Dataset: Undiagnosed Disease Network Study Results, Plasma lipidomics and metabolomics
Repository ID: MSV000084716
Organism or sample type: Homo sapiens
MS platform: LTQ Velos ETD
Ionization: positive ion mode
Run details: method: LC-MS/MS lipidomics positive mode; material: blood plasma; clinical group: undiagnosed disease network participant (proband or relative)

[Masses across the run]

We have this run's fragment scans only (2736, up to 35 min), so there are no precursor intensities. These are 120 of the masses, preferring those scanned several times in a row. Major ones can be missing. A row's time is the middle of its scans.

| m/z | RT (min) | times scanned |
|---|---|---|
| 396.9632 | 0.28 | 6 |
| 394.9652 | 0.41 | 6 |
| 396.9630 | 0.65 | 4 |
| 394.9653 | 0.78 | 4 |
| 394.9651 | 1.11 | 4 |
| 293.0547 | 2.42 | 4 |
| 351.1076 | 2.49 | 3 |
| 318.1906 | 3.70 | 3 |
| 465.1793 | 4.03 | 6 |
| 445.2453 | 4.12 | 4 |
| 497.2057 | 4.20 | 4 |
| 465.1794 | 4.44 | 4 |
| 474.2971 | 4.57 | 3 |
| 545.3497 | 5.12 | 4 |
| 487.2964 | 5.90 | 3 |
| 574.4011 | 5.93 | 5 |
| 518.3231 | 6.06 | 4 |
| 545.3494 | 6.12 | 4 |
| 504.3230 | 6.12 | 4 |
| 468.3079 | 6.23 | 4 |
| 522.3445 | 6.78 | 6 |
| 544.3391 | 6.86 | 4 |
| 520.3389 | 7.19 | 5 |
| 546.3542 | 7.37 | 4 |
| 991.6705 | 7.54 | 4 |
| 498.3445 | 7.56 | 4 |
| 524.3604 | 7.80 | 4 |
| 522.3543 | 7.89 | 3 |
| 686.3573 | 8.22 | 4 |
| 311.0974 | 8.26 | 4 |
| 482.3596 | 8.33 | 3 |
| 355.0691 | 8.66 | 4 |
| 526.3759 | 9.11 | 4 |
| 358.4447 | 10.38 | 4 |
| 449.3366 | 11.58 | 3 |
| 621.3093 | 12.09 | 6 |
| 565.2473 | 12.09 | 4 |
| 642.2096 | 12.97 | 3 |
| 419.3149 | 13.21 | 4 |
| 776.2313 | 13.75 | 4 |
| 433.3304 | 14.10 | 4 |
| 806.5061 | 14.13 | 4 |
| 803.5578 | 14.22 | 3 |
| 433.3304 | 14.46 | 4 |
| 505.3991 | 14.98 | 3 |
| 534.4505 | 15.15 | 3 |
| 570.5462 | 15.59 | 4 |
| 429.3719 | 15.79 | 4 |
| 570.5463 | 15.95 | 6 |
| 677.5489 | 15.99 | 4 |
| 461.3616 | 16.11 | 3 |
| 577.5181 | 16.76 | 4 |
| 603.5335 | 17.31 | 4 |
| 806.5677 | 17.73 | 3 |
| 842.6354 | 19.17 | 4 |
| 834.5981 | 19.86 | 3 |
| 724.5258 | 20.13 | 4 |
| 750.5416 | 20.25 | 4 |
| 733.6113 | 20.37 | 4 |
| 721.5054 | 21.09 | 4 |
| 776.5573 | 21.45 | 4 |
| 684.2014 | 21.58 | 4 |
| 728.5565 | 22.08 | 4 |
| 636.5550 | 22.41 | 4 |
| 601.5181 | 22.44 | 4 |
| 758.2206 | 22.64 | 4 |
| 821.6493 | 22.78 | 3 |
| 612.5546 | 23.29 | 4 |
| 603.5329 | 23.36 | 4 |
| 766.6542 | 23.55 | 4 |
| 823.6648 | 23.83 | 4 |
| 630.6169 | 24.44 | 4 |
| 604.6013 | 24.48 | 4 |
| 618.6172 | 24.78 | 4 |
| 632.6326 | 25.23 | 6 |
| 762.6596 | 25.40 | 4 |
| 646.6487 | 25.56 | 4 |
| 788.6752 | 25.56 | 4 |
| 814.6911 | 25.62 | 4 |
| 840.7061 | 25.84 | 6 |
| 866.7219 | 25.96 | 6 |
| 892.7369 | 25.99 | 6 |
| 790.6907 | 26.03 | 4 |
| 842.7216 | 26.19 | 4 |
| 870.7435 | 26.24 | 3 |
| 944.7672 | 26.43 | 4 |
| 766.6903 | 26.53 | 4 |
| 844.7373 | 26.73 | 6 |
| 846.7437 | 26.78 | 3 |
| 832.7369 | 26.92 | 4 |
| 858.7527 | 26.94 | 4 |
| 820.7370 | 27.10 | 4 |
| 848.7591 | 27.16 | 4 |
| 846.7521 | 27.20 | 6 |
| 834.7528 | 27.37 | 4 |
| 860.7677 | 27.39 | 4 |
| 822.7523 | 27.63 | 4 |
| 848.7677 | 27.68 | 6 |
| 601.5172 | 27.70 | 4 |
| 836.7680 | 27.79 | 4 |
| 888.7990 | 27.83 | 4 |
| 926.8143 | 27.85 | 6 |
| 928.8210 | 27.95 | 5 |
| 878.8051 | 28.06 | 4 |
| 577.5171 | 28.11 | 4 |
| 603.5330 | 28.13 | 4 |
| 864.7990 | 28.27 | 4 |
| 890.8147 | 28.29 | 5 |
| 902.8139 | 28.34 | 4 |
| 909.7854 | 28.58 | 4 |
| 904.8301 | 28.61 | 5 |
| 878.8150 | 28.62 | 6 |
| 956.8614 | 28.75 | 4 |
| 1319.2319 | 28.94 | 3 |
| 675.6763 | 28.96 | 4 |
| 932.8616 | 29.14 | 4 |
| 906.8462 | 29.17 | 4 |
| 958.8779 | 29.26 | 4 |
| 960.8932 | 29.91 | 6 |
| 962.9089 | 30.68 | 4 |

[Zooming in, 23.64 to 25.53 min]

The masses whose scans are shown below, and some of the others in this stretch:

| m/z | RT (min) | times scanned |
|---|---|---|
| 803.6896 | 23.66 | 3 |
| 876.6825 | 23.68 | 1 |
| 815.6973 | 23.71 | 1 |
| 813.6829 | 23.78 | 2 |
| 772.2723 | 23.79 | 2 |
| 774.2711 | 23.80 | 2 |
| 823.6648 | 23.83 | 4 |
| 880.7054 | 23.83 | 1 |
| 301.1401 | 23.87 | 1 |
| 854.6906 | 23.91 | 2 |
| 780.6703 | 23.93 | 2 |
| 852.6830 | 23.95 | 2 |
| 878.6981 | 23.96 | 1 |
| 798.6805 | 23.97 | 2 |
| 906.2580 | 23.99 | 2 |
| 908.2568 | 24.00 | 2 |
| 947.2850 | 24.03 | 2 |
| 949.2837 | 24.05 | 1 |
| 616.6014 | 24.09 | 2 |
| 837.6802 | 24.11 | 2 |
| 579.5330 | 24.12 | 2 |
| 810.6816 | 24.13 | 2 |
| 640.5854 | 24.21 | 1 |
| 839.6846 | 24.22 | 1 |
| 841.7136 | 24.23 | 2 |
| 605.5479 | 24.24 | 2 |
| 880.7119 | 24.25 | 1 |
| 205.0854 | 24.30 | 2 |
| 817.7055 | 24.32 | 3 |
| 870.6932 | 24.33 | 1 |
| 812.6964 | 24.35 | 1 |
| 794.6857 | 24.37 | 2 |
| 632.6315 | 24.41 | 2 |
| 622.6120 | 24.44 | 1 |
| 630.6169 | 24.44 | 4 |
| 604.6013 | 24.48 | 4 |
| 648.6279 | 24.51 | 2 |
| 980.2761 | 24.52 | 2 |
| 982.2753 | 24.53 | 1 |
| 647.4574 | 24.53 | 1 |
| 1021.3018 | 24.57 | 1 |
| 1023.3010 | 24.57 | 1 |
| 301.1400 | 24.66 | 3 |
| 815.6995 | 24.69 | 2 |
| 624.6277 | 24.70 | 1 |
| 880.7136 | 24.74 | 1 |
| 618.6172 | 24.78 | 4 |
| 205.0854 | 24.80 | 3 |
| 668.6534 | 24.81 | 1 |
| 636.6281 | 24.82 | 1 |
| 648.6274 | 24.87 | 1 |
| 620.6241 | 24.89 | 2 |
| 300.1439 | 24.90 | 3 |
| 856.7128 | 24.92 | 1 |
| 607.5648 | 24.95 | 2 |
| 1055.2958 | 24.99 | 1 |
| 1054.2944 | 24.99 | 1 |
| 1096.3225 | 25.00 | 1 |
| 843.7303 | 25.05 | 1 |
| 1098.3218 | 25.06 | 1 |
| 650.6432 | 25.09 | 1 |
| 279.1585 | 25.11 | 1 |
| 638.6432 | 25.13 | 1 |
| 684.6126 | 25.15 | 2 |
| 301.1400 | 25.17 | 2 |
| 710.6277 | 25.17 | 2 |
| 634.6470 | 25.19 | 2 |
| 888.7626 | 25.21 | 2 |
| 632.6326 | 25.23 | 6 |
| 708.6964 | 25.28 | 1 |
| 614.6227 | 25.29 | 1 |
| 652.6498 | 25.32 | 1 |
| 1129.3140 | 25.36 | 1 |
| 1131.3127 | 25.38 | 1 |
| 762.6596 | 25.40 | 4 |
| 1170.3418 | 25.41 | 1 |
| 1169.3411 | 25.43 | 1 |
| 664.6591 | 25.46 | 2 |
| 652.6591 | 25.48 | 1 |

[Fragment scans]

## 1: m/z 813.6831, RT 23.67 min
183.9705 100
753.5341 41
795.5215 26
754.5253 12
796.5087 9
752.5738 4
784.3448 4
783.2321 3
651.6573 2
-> Best ion formula, uncertain: C47H94N2O6P+. A better scan would help confirm this. Some main peaks are unassigned, so the spectrum may be mixed.

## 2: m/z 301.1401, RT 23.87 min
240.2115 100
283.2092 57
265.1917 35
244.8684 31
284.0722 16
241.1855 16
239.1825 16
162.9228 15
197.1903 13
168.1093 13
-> The ion is C16H22NaO4+. This ion alone may not settle the call. Some main peaks are unassigned, so the spectrum may be mixed.

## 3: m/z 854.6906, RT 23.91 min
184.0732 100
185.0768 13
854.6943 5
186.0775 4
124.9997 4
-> Likely the lipid PC O-42:4 (C50H94NO7P, [M+H]+). What was isolated is the M+2 isotope of that ion.

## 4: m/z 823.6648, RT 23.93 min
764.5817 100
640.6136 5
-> The ion is C46H93N2NaO6P+. A better scan would help confirm this.

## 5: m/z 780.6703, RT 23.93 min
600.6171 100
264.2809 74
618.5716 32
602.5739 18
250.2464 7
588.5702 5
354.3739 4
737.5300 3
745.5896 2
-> Best ion formula, uncertain: C47H90NO7+.

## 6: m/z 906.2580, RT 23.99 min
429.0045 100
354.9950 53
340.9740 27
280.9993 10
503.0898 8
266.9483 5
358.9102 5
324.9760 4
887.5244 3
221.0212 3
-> Likely siloxane background ion. A better scan would help confirm this.

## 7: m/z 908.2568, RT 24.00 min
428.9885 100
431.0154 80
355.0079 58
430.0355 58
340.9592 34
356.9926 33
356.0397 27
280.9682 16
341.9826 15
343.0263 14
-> Likely siloxane background ion. A better scan would help confirm this.

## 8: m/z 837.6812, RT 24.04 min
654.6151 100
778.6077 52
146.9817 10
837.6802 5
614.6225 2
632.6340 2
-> Likely the lipid SM 42:1;O2 (C47H95N2O6P, [M+Na]+).

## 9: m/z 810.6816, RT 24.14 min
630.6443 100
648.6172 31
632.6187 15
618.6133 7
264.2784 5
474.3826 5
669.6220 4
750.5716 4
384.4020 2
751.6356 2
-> The ion is C48H92NO8+. A better scan would help confirm this.

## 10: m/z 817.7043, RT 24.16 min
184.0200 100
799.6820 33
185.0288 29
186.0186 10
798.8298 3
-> Best ion formula, uncertain: C47H96N2O6P+. What was isolated is the M+2 isotope of that ion.

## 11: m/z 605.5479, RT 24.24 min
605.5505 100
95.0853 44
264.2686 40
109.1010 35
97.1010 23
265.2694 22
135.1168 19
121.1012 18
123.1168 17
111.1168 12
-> Ion C39H73O4+, likely [M+H-H2O]+ of C39H74O5; structure open. Class: Glycerolipids. A better scan would help confirm this.

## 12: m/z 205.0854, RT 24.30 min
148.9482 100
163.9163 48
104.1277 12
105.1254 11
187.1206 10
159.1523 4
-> Best ion formula, uncertain: C12H13O3+. Some main peaks are unassigned, so the spectrum may be mixed.

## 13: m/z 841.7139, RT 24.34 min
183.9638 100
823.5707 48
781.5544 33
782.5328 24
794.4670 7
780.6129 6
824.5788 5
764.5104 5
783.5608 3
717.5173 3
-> Best ion formula, uncertain: C49H98N2O6P+. A better scan would help confirm this. Some main peaks are unassigned, so the spectrum may be mixed.

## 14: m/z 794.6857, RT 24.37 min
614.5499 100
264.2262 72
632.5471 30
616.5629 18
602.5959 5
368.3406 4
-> Ion C48H92NO7+, likely [M+H-H2O]+ of C48H93NO8; structure open. Class: Sphingolipids. A better scan would help confirm this.

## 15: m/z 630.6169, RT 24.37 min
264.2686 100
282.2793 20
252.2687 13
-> A weak lead: Cer 42:2;O2, C42H81NO3, [M+H-H2O]+.

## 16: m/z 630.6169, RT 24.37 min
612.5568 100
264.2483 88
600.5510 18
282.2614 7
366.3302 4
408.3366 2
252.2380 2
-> Best ion formula, uncertain: C42H80NO2+. A better scan would help confirm this. Some main peaks are unassigned, so the spectrum may be mixed.

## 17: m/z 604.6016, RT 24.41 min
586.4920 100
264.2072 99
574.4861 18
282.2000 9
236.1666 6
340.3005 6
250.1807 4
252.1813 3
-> Best ion formula, uncertain: C40H78NO2+. A better scan would help confirm this. Some main peaks are unassigned, so the spectrum may be mixed.

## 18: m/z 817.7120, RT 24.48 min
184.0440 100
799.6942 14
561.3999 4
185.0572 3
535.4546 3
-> Likely the lipid SM 42:0;O2 (C47H97N2O6P, [M+H]+). A better scan would help confirm this.

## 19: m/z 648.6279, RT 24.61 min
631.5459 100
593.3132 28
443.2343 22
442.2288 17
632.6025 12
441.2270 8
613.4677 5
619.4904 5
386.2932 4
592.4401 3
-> This mass peaks at the same time as that of scan 15, and together they fit one molecule, C42H81NO3, as [M+H-H2O]+ there and [M+H]+ here. The ion is then C42H82NO3+.

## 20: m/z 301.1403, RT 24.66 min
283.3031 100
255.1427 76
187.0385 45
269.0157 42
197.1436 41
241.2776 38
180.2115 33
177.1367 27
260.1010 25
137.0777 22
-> Best ion formula, uncertain: C16H22NaO4+. A better scan would help confirm this. Some main peaks are unassigned, so the spectrum may be mixed.

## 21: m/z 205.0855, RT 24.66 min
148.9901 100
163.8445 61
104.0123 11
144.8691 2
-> Best ion formula, uncertain: C12H13O3+. A better scan would help confirm this. Some main peaks are unassigned, so the spectrum may be mixed.

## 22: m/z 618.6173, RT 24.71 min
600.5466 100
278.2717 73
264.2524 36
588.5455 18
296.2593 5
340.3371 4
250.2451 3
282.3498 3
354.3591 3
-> The ion is C41H80NO2+. A better scan would help confirm this. Some main peaks are unassigned, so the spectrum may be mixed.

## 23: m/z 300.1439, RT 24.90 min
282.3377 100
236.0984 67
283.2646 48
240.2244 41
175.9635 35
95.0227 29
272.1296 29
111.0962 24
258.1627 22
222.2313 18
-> No annotation.

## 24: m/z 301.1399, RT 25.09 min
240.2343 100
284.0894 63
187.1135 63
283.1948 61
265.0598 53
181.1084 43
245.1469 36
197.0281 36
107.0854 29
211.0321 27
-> Best ion formula, uncertain: C16H22NaO4+. A better scan would help confirm this. Some main peaks are unassigned, so the spectrum may be mixed.

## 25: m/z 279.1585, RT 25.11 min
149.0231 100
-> Ion C16H23O4+, likely [M+H]+ of C16H22O4; structure open.
Chance of each structure for C16H22O4 [M+H]+: Dibutyl phthalate, CCCCOC(=O)c1ccccc1C(=O)OCCCC, p=0.27; Diisobutyl phthalate, CC(C)COC(=O)c1ccccc1C(=O)OCC(C)C, p=0.08; Octyl hydrogen phthalate, CCCCCCCCOC(=O)c1ccccc1C(=O)O, p=0.06; something else, p=0.59

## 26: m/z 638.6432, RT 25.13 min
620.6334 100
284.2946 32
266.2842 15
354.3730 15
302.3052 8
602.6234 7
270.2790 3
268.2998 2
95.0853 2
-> Likely the lipid Cer 41:0;O2 (C41H83NO3, [M+H]+).

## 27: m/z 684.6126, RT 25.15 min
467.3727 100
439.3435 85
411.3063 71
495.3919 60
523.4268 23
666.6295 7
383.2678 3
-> The ion is C41H82NO6+. A better scan would help confirm this. Some main peaks are unassigned, so the spectrum may be mixed.

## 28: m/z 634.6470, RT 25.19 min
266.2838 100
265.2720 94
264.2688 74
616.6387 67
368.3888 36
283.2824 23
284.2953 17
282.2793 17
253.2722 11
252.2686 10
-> Best ion formula, uncertain: C42H84NO2+. A better scan would help confirm this.
Chance of each structure for C42H83NO2 [M+H]+: N-[(E,2S,3R)-3-hydroxyoctadec-4-en-2-yl]tetracosanamide, CCCCCCCCCCCCCC=CC(O)C(C)NC(=O)CCCCCCCCCCCCCCCCCCCCCCC, p=0.25; something else, p=0.75

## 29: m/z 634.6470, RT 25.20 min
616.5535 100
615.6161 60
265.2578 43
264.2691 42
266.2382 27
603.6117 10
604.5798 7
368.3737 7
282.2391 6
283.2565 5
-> Best ion formula, uncertain: C42H84NO2+. A better scan would help confirm this. Some main peaks are unassigned, so the spectrum may be mixed.

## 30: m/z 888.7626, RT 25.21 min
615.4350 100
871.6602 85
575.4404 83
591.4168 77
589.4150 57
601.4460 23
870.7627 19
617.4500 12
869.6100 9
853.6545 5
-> The ion is C55H102NO7+. A better scan would help confirm this. Some main peaks are unassigned, so the spectrum may be mixed.

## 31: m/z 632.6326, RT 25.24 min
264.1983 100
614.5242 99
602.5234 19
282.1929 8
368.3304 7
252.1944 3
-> Likely inorganic or metal-containing ion.

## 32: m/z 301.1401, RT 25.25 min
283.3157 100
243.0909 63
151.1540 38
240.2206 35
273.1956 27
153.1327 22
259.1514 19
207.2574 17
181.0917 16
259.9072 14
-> Best ion formula, uncertain: C16H22NaO4+. A better scan would help confirm this. Some main peaks are unassigned, so the spectrum may be mixed.

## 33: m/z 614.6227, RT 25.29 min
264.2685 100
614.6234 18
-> Likely the lipid Cer 42:1;O2 (C42H83NO3, [M+H-2H2O]+).

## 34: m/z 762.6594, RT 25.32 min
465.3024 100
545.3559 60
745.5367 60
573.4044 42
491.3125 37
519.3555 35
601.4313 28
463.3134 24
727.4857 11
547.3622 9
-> The ion is C47H88NO6+. A better scan would help confirm this. Some main peaks are unassigned, so the spectrum may be mixed.

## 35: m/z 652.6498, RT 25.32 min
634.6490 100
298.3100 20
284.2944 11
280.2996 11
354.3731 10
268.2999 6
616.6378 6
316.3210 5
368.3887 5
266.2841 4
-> Best ion formula, uncertain: C42H84NO3+. What was isolated is the M+2 isotope of that ion.

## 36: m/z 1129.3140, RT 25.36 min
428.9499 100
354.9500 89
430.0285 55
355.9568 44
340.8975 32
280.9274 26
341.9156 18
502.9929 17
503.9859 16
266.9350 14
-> Likely siloxane background ion. A better scan would help confirm this.

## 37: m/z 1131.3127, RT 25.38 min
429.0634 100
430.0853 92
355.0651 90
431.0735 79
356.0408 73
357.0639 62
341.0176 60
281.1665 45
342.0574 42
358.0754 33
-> Likely siloxane background ion. A better scan would help confirm this.

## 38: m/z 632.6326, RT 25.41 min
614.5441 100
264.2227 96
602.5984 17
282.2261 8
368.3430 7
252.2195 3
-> Best ion formula, uncertain: C42H82NO2+. A better scan would help confirm this. Some main peaks are unassigned, so the spectrum may be mixed.

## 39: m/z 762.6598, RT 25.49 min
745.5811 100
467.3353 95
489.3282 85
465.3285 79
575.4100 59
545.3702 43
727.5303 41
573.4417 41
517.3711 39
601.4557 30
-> Best ion formula, uncertain: C47H88NO6+. Some main peaks are unassigned, so the spectrum may be mixed.

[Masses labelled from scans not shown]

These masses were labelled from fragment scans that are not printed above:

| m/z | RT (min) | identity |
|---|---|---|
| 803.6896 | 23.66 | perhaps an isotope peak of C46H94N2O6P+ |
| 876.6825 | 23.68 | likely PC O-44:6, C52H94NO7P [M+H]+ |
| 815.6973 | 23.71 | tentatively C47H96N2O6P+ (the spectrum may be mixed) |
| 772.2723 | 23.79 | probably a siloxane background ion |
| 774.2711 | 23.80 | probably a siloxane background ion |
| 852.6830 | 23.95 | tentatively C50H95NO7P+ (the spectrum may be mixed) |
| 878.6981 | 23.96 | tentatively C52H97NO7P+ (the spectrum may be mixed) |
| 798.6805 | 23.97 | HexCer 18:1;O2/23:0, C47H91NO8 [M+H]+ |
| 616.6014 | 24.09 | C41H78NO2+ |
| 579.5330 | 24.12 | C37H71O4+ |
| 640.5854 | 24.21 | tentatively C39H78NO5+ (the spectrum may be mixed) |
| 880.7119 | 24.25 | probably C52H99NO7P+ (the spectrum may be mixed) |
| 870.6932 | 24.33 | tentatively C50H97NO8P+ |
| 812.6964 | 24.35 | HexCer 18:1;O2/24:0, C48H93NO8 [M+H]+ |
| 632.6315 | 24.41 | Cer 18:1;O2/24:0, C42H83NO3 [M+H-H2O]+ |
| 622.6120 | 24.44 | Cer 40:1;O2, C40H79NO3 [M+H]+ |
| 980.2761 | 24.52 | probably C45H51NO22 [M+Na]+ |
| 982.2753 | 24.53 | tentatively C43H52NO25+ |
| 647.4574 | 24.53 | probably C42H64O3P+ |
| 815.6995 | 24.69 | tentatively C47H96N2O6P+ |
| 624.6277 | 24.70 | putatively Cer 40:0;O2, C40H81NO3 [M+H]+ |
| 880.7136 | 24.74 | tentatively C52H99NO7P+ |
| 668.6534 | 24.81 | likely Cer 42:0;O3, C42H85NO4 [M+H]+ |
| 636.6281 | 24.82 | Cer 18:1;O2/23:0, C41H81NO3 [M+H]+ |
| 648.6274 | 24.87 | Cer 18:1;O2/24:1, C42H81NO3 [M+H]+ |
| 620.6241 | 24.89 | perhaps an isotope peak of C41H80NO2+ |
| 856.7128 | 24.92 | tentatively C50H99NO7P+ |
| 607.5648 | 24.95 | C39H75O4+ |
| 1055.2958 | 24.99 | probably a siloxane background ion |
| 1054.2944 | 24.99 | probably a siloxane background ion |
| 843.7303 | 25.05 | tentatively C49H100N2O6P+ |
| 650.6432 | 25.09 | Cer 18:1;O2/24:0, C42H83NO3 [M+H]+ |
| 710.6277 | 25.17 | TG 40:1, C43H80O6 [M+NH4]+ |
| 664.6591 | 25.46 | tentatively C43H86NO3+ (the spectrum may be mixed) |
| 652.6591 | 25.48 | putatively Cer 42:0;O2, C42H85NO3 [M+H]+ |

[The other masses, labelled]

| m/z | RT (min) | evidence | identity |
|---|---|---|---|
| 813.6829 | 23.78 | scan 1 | tentatively C47H94N2O6P+ (the spectrum may be mixed) |
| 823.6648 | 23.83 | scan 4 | probably C46H93N2NaO6P+ |
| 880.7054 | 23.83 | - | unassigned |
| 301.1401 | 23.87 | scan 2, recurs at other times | probably C16H22NaO4+ (the spectrum may be mixed) (perhaps background, or a peak's tail) |
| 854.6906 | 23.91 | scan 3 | perhaps an isotope peak of C50H95NO7P+ |
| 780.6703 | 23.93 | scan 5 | tentatively C47H90NO7+ |
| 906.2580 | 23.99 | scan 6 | probably a siloxane background ion |
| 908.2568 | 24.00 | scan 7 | probably a siloxane background ion |
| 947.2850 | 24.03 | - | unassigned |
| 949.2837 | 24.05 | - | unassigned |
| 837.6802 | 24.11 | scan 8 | likely SM 42:1;O2, C47H95N2O6P [M+Na]+ |
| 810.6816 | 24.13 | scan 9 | probably C48H92NO8+ |
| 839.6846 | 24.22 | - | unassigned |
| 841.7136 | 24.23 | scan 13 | tentatively C49H98N2O6P+ (the spectrum may be mixed) |
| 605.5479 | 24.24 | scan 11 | probably C39H74O5 [M+H-H2O]+ |
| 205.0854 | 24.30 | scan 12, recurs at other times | tentatively C12H13O3+ (the spectrum may be mixed) (perhaps background, or a peak's tail) |
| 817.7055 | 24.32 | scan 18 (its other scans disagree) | likely SM 42:0;O2, C47H97N2O6P [M+H]+ |
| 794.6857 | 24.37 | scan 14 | probably C48H93NO8 [M+H-H2O]+ |
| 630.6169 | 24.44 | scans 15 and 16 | tentatively Cer 42:2;O2, C42H81NO3 [M+H-H2O]+ |
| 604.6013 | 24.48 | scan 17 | tentatively C40H78NO2+ (the spectrum may be mixed) |
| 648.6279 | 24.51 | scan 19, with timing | probably [M+H]+ of the molecule that gives 630.6169 (tentatively Cer 42:2;O2) |
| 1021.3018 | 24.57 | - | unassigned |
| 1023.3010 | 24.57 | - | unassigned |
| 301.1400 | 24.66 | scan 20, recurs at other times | tentatively C16H22NaO4+ (the spectrum may be mixed) (perhaps background, or a peak's tail) |
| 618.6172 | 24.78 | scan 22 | probably C41H80NO2+ (the spectrum may be mixed) |
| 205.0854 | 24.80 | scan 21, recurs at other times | tentatively C12H13O3+ (the spectrum may be mixed) (perhaps background, or a peak's tail) |
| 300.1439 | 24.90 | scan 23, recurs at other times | unassigned (perhaps background, or a peak's tail) |
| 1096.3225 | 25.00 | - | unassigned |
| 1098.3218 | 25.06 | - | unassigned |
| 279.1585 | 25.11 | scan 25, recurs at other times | probably C16H22O4 [M+H]+ (perhaps background, or a peak's tail) |
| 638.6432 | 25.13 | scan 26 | likely Cer 41:0;O2, C41H83NO3 [M+H]+ |
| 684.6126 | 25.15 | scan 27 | probably C41H82NO6+ (the spectrum may be mixed) |
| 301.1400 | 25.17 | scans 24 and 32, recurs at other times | tentatively C16H22NaO4+ (the spectrum may be mixed) (perhaps background, or a peak's tail) |
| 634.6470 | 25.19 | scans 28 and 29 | tentatively C42H84NO2+ |
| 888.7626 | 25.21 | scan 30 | probably C55H102NO7+ (the spectrum may be mixed) |
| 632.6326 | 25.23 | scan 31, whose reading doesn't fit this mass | unassigned |
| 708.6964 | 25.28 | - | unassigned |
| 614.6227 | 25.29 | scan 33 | likely Cer 42:1;O2, C42H83NO3 [M+H-2H2O]+ |
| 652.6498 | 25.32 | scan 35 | perhaps an isotope peak of C42H84NO3+ |
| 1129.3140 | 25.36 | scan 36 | probably a siloxane background ion |
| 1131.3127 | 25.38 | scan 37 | probably a siloxane background ion |
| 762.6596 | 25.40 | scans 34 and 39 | probably C47H88NO6+ (the spectrum may be mixed) |
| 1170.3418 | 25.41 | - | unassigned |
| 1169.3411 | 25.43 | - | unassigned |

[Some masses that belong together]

- At 24.44 min, 2 masses probably come from one molecule, tentatively Cer 42:2;O2 (C42H81NO3): 630.6169 [M+H-H2O]+ and 648.6279 [M+H]+.